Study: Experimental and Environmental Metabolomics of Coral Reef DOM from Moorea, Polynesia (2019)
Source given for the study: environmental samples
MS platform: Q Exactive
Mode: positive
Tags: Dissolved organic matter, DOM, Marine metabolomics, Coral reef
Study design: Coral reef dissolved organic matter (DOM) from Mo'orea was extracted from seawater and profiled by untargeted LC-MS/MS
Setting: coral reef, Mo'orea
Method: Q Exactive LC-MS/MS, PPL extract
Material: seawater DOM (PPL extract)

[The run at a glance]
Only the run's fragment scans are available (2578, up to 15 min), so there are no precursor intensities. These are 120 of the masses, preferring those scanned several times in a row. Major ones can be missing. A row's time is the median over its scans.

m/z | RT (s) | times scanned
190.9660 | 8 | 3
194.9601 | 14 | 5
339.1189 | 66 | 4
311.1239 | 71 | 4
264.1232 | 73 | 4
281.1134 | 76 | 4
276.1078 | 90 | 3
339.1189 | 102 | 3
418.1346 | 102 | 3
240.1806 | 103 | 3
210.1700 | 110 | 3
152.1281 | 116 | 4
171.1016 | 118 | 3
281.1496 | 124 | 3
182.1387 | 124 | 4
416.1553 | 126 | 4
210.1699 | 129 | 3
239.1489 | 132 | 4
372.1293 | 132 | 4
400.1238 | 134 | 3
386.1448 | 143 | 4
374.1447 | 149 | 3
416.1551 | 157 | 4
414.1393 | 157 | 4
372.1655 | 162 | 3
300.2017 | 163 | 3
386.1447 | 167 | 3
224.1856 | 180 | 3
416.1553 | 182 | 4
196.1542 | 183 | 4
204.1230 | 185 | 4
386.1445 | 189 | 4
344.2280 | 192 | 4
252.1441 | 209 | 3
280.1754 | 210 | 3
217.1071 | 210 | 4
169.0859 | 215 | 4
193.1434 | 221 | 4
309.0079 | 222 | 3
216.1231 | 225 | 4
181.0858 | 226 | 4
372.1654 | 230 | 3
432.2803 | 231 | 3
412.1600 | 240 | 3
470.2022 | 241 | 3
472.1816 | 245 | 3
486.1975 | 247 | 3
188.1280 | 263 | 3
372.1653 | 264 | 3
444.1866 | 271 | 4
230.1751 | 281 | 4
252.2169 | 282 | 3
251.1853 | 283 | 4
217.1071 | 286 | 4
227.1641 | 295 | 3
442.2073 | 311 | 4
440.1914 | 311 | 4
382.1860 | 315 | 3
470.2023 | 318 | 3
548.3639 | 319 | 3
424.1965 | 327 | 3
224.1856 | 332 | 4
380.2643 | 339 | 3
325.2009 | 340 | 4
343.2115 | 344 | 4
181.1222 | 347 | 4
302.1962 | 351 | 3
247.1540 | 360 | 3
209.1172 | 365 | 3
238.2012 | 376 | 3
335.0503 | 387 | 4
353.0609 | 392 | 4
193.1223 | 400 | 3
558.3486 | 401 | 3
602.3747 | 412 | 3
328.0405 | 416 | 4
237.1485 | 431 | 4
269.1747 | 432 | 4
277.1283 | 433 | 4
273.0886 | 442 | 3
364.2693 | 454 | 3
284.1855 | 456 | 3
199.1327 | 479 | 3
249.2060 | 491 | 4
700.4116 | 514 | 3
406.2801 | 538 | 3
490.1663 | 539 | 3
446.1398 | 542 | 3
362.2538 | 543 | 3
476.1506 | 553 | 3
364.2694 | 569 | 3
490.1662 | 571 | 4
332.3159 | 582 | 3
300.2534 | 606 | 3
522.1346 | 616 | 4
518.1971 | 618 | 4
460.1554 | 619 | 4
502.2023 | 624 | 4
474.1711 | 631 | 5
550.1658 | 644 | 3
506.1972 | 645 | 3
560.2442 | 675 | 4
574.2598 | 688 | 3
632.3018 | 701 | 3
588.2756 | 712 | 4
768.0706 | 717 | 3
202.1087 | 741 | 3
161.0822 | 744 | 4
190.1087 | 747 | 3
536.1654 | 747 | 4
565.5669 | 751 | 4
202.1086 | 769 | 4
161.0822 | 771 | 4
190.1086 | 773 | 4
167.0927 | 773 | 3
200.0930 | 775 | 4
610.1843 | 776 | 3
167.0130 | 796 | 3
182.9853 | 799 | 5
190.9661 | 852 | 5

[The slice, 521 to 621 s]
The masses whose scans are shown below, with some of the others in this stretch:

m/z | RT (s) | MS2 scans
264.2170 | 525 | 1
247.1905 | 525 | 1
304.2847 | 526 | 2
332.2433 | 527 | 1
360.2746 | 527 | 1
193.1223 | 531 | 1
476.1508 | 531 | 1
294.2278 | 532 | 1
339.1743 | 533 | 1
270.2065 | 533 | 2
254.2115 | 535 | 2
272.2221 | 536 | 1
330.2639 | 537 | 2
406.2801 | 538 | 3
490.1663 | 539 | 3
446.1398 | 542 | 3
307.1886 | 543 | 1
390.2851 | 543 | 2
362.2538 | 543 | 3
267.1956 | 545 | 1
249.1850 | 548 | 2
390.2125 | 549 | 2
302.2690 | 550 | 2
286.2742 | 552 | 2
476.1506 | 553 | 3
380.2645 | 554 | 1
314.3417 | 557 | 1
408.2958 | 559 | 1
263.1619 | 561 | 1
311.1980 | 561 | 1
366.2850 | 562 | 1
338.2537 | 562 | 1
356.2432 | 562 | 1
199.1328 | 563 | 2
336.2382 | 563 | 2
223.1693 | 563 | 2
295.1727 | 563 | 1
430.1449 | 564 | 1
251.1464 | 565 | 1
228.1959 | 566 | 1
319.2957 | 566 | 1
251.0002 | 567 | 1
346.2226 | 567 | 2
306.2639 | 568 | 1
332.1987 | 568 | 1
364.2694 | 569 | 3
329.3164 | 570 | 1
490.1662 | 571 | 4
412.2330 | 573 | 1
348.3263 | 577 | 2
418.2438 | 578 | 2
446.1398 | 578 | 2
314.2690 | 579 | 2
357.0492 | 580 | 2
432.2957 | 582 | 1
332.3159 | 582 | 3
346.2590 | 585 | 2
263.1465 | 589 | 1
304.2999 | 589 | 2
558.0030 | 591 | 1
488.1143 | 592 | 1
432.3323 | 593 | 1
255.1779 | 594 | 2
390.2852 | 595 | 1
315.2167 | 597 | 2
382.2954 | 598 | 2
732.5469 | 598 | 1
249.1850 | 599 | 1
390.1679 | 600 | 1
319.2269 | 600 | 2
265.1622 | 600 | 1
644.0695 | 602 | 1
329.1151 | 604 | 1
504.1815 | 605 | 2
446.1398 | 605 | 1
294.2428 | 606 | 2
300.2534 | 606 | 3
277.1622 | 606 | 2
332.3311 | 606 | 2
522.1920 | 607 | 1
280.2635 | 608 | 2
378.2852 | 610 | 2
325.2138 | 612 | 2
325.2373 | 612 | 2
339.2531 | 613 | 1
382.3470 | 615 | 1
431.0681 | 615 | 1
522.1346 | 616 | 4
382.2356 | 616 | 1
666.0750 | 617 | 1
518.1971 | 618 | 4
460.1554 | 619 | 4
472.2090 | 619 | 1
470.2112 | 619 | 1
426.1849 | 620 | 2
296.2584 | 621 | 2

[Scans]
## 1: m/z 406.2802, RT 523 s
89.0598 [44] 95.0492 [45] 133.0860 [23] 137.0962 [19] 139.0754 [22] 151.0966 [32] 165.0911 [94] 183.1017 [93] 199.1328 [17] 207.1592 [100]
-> C20H40NO7+; most likely C20H36O7 as [M+NH4]+. No structure assigned.

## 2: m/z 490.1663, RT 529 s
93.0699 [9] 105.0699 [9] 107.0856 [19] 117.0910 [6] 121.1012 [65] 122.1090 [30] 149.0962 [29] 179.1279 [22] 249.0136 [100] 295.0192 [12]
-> Fragments with one fitting formula: 149.0962 C10H13O+, 121.1012 C9H13+, 107.0856 C8H11+, 105.0699 C8H9+, 93.0699 C7H9+.

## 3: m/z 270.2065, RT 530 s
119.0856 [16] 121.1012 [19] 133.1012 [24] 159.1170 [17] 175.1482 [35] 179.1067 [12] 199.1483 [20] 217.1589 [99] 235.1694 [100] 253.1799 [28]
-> C15H28NO3+; most likely C15H24O3 as [M+NH4]+. No structure assigned.

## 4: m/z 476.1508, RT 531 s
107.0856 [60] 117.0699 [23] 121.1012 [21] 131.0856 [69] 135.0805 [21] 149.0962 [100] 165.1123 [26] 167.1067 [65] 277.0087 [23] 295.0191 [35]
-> Fragments with one fitting formula: 167.1067 C10H15O2+, 165.1123 C7H17O4+, 149.0962 C10H13O+, 131.0856 C10H11+, 107.0856 C8H11+.

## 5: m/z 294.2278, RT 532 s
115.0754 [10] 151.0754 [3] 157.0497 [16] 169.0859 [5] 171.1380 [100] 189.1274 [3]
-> Tentative composition C14H32NO5+. Another ion of the same compound would help confirm this. Some main peaks are unassigned, so the spectrum may be mixed.

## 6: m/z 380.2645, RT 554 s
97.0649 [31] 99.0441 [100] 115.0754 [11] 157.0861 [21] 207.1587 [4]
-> Fragments: 99.0441 C5H7O2+, 97.0649 C6H9O+. Tentative composition C18H38NO7+.

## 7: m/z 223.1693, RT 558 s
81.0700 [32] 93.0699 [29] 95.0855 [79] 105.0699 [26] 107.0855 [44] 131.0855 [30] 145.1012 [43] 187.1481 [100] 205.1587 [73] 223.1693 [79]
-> Fragments: 205.1587 C14H21O+, 187.1481 C14H19+, 145.1012 C11H13+, 107.0855 C8H11+, 95.0855 C7H11+, 81.0700 C6H9+. Composition C14H23O2+; not identified further.

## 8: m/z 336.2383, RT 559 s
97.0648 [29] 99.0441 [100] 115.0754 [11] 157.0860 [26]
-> Peaks explained: 157.0860 C8H13O3+, 115.0754 C6H11O2+, 99.0441 C5H7O2+, 97.0648 C6H9O+. C16H34NO6+; most likely C16H30O6 as [M+NH4]+. No structure assigned.

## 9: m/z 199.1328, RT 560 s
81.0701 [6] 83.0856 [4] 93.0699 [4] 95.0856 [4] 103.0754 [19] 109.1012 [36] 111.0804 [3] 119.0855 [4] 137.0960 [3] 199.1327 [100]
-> Assigned product ions: 109.1012 C8H13+, 103.0754 C5H11O2+, 81.0701 C6H9+. Composition C11H19O3+; not identified further.

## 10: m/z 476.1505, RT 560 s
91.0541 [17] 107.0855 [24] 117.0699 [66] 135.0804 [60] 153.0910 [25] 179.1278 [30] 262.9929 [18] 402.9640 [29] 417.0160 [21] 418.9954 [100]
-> Fragments with one fitting formula: 153.0910 C9H13O2+, 135.0804 C9H11O+, 117.0699 C9H9+, 107.0855 C8H11+, 91.0541 C7H7+. Possible markers: 91.0541 (benzyl or tropylium).

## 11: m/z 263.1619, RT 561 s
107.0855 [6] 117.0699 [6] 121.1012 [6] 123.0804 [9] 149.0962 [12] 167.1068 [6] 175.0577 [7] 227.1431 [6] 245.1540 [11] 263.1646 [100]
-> Fragments with one fitting formula: 167.1068 C10H15O2+, 123.0804 C8H11O+, 121.1012 C9H13+, 107.0855 C8H11+.

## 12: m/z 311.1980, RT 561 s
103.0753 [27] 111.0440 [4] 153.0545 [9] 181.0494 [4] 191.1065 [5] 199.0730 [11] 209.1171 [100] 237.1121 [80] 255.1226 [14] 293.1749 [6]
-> Fragments with one fitting formula: 153.0545 C8H9O3+, 103.0753 C5H11O2+.

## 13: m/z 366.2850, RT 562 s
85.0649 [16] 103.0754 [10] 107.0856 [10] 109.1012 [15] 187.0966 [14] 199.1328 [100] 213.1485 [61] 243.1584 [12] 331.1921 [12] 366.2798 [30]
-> Tentative composition C18H40NO6+. Another ion of the same compound would help confirm this.

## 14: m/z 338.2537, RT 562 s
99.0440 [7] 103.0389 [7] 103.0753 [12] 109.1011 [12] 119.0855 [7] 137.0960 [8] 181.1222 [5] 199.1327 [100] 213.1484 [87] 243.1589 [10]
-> Fragment formulas: 109.1011 C8H13+, 103.0753 C5H11O2+. C16H36NO6+; most likely C16H32O6 as [M+NH4]+. No structure assigned. Some main peaks are unassigned, so the spectrum may be mixed.

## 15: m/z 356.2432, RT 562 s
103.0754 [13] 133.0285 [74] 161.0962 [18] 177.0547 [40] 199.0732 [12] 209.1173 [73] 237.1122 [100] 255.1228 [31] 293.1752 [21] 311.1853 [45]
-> Precursor loses C2H7N to 311.1853. Assigned product ions: 311.1853 C17H27O5+, 209.1173 C12H17O3+, 133.0285 C8H5O2+. C19H34NO5+; most likely C19H30O5 as [M+NH4]+. No structure assigned.

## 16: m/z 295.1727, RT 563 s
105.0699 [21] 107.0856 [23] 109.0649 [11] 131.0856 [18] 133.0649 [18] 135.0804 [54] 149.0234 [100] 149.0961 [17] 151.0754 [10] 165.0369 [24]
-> Tentative composition C17H27O2S+. A better scan would help confirm this.

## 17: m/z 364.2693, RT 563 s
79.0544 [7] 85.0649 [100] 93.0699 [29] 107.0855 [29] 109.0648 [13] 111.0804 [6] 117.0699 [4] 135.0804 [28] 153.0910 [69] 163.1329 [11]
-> Assigned ions: 153.0910 C9H13O2+, 93.0699 C7H9+, 85.0649 C5H9O+. C18H38NO6+; most likely C18H34O6 as [M+NH4]+. No structure assigned.

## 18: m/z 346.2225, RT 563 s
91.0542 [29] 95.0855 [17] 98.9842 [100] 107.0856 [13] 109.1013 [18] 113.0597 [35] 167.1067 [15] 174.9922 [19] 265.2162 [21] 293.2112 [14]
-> C17H32NO6+; most likely C17H28O6 as [M+NH4]+. No structure assigned. A better scan would help confirm this.

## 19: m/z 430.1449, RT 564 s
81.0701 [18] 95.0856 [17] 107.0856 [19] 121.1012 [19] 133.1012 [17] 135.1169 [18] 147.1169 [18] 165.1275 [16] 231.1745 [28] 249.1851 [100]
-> Fragments with one fitting formula: 147.1169 C11H15+, 135.1169 C10H15+, 121.1012 C9H13+, 107.0856 C8H11+, 81.0701 C6H9+. Candidate ion formulas, none certain: C20H29ClNO5S+ 0.08.

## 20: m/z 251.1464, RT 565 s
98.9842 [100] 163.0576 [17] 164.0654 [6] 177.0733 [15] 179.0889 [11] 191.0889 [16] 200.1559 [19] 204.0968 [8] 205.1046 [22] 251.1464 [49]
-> Precursor loses C2H6O to 205.1046. Tentative composition C15H23OS+. A better scan would help confirm this.

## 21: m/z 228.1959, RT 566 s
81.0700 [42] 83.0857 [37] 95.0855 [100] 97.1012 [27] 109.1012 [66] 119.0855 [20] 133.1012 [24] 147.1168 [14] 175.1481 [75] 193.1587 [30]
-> Fragments: 175.1481 C13H19+, 95.0855 C7H11+. Composition C13H26NO2+; not identified further.

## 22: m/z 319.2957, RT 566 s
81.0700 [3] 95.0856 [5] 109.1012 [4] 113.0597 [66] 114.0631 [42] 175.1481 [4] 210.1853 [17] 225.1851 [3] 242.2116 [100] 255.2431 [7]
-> Tentative composition C17H39N2O3+. Another ion of the same compound would help confirm this.

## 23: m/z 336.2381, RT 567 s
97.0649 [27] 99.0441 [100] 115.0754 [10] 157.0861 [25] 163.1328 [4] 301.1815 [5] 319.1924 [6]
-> Fragment formulas: 99.0441 C5H7O2+, 97.0649 C6H9O+. C16H34NO6+; most likely C16H30O6 as [M+NH4]+. No structure assigned.

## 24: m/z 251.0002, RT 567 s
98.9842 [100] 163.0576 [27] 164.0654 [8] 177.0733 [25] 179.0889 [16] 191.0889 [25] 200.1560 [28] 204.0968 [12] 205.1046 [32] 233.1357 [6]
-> Tentatively Bis-(1-chloro-2-propyl) phosphate, CC(CCl)OP(=O)(O)OC(C)CCl (C6H13Cl2O4P, [M+H]+).

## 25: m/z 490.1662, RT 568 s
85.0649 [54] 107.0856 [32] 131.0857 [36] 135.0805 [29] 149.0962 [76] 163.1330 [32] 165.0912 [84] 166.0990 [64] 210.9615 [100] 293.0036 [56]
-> Fragments with one fitting formula: 165.0912 C10H13O2+, 149.0962 C10H13O+, 131.0857 C10H11+, 107.0856 C8H11+, 85.0649 C5H9O+.

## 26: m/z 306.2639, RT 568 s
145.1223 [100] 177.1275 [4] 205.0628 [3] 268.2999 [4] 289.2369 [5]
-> Fragments: 289.2369 C16H33O4+, 145.1223 C8H17O2+. Tentative composition C16H36NO4+.

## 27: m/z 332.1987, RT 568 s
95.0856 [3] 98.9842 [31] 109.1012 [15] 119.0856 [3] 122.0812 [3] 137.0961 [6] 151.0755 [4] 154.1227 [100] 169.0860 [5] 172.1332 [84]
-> Tentative composition C18H31KNO2+. Another ion of the same compound would help confirm this.

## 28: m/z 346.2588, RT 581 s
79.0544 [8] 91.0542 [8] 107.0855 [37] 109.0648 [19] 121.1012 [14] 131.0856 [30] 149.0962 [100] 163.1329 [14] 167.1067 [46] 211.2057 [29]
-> Assigned ions: 167.1067 C10H15O2+, 149.0962 C10H13O+. C18H36NO5+; most likely C18H32O5 as [M+NH4]+. No structure assigned.

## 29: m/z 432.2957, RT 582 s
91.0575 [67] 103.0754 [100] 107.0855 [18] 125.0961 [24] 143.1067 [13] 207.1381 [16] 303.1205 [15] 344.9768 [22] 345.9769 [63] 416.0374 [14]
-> C22H42NO7+; most likely C22H38O7 as [M+NH4]+. No structure assigned. A better scan would help confirm this.
Chance of each structure for C22H38O7 [M+NH4]+:
  CC(C)(C)c1ccc(OCCOCCOCCOCCOCCOCCO)cc1 (in silico), p=0.12
  not listed, p=0.88

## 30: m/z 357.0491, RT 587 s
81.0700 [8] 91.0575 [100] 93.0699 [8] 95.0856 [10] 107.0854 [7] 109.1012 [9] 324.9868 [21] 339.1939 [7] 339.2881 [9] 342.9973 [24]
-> Fragments with one fitting formula: 109.1012 C8H13+, 107.0854 C8H11+, 95.0856 C7H11+, 93.0699 C7H9+, 81.0700 C6H9+.

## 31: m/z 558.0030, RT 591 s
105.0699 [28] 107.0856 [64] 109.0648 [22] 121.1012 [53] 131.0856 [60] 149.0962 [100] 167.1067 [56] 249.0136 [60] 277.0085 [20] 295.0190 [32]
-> Fragments with one fitting formula: 167.1067 C10H15O2+, 149.0962 C10H13O+, 131.0856 C10H11+, 121.1012 C9H13+, 107.0856 C8H11+.

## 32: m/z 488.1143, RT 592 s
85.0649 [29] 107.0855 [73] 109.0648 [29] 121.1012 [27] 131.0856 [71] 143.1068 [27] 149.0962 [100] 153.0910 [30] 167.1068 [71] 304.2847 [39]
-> Fragments with one fitting formula: 167.1068 C10H15O2+, 153.0910 C9H13O2+, 149.0962 C10H13O+, 131.0856 C10H11+, 107.0855 C8H11+. Candidate ion formulas, none certain: C27H19FNO7+ 0.44; C18H22N3O13+ 0.11.

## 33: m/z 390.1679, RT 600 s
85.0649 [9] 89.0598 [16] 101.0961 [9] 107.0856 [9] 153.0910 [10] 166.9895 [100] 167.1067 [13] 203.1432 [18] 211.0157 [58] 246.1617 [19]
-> Assigned product ions: 246.1617 C13H25ClNO+, 211.0157 C10H8ClO3+, 203.1432 C14H19O+, 167.1067 C10H15O2+, 166.9895 C8H4ClO2+, 89.0598 C4H9O2+. Tentative composition C18H29ClNO6+.

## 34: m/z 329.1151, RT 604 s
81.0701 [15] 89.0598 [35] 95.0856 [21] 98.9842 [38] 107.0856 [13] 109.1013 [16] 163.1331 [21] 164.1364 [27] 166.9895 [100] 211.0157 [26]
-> Fragments with one fitting formula: 163.1331 C8H19O3+, 109.1013 C8H13+, 95.0856 C7H11+, 89.0598 C4H9O2+, 81.0701 C6H9+. Possible markers: 89.0598 (polyethylene glycol unit). Candidate ion formulas, none certain: C15H22O6P+ 0.43.

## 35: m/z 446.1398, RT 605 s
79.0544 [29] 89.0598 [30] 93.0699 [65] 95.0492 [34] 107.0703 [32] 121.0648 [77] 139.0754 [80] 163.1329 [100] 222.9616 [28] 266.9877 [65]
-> Fragments with one fitting formula: 163.1329 C8H19O3+, 139.0754 C8H11O2+, 121.0648 C8H9O+, 95.0492 C6H7O+, 93.0699 C7H9+.

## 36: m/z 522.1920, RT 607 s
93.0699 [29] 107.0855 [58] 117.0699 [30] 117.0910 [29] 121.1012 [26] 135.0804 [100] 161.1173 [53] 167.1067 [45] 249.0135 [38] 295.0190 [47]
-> Fragments with one fitting formula: 167.1067 C10H15O2+, 161.1173 C8H17O3+, 135.0804 C9H11O+, 117.0699 C9H9+, 107.0855 C8H11+.

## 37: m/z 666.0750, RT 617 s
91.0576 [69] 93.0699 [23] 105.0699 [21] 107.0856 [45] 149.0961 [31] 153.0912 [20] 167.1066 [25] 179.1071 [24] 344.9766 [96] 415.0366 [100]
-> Fragments with one fitting formula: 153.0912 C9H13O2+, 149.0961 C10H13O+, 107.0856 C8H11+, 105.0699 C8H9+, 93.0699 C7H9+.

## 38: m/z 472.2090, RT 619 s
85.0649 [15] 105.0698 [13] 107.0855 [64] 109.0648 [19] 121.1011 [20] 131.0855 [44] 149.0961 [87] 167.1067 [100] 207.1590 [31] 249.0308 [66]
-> Candidate ion formulas, none certain: C22H35NO8P+ 0.58. Assuming C22H35NO8P+: peaks explained: 167.1067 C10H15O2+, 149.0961 C10H13O+.

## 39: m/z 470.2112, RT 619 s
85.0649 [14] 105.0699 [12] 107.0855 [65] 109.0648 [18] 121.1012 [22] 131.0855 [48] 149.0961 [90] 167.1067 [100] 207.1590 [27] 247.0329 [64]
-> Fragments with one fitting formula: 167.1067 C10H15O2+, 149.0961 C10H13O+, 131.0855 C10H11+, 121.1012 C9H13+, 107.0855 C8H11+. Candidate ion formulas, none certain: C25H32N3O4S+ 0.26.

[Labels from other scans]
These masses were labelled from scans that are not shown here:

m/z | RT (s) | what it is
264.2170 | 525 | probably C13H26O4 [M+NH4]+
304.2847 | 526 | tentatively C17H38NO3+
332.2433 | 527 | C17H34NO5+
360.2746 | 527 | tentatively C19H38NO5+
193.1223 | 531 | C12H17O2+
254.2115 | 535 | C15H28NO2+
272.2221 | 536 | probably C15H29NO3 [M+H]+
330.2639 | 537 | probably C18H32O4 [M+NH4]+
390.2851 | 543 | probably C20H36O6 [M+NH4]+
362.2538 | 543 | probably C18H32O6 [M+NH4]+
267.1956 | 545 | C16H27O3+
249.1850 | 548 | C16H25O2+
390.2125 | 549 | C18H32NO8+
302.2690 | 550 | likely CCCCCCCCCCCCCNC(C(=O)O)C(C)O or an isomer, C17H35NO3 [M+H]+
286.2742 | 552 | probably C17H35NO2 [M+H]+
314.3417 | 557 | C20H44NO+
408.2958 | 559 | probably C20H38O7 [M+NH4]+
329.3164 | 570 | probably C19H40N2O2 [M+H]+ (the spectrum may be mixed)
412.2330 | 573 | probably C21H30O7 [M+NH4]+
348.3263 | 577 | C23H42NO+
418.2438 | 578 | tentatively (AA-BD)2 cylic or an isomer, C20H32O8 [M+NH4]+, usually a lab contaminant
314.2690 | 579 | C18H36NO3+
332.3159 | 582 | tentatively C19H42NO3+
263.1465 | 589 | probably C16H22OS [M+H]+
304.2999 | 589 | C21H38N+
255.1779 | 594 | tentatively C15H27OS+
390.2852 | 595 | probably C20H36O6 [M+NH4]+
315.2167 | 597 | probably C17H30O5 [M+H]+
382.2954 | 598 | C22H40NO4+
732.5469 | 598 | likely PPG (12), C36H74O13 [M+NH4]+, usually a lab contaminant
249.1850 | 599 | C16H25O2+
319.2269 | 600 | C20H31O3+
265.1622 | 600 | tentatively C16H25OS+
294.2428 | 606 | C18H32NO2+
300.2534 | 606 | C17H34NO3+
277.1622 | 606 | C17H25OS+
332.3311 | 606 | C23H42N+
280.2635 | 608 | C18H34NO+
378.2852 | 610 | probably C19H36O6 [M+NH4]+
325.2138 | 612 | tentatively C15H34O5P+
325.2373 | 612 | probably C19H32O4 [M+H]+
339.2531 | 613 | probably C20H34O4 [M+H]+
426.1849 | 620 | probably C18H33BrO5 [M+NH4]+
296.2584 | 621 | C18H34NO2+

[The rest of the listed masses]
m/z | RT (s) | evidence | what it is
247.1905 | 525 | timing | probably [M+H]+ of the molecule that gives 264.2170 (C13H26O4)
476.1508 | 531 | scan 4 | no label
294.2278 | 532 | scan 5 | tentatively C14H32NO5+ (the spectrum may be mixed)
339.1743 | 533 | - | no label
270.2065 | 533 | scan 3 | probably C15H24O3 [M+NH4]+
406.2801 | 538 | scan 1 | probably C20H36O7 [M+NH4]+
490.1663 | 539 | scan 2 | no label
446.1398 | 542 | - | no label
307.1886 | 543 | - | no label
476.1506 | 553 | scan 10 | no label
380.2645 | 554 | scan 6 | tentatively C18H38NO7+
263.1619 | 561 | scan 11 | no label
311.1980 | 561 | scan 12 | no label
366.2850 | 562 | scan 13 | tentatively C18H40NO6+
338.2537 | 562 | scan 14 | probably C16H32O6 [M+NH4]+ (the spectrum may be mixed)
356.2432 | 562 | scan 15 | probably C19H30O5 [M+NH4]+
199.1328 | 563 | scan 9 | C11H19O3+
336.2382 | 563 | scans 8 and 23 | probably C16H30O6 [M+NH4]+
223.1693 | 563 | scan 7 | C14H23O2+
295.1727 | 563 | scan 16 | tentatively C17H27O2S+
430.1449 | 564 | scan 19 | no label
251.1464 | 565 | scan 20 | tentatively C15H23OS+
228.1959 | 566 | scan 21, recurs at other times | C13H26NO2+ (perhaps background, or a peak's tail)
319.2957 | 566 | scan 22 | tentatively C17H39N2O3+
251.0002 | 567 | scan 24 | tentatively Bis-(1-chloro-2-propyl) phosphate, C6H13Cl2O4P [M+H]+, usually a lab contaminant
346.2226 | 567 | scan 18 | probably C17H28O6 [M+NH4]+
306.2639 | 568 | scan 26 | tentatively C16H36NO4+
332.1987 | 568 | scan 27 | tentatively C18H31KNO2+
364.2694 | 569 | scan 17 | probably C18H34O6 [M+NH4]+
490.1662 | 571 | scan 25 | no label
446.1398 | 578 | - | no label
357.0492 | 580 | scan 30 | no label
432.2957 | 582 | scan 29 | probably C22H38O7 [M+NH4]+
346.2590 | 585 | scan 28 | probably C18H32O5 [M+NH4]+
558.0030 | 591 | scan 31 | no label
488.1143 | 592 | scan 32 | no label
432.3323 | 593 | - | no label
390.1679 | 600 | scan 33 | tentatively C18H29ClNO6+
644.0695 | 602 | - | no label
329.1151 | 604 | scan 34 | no label
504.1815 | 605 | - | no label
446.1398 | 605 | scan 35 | no label
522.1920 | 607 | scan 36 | no label
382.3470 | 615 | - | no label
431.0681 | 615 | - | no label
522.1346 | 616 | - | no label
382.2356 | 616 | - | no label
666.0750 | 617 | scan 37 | no label
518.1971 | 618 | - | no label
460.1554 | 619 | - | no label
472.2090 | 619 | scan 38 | no label
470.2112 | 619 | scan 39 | no label

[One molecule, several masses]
- At 525 s, 2 masses probably come from one molecule, C13H26O4: 264.2170 [M+NH4]+ and 247.1905 [M+H]+.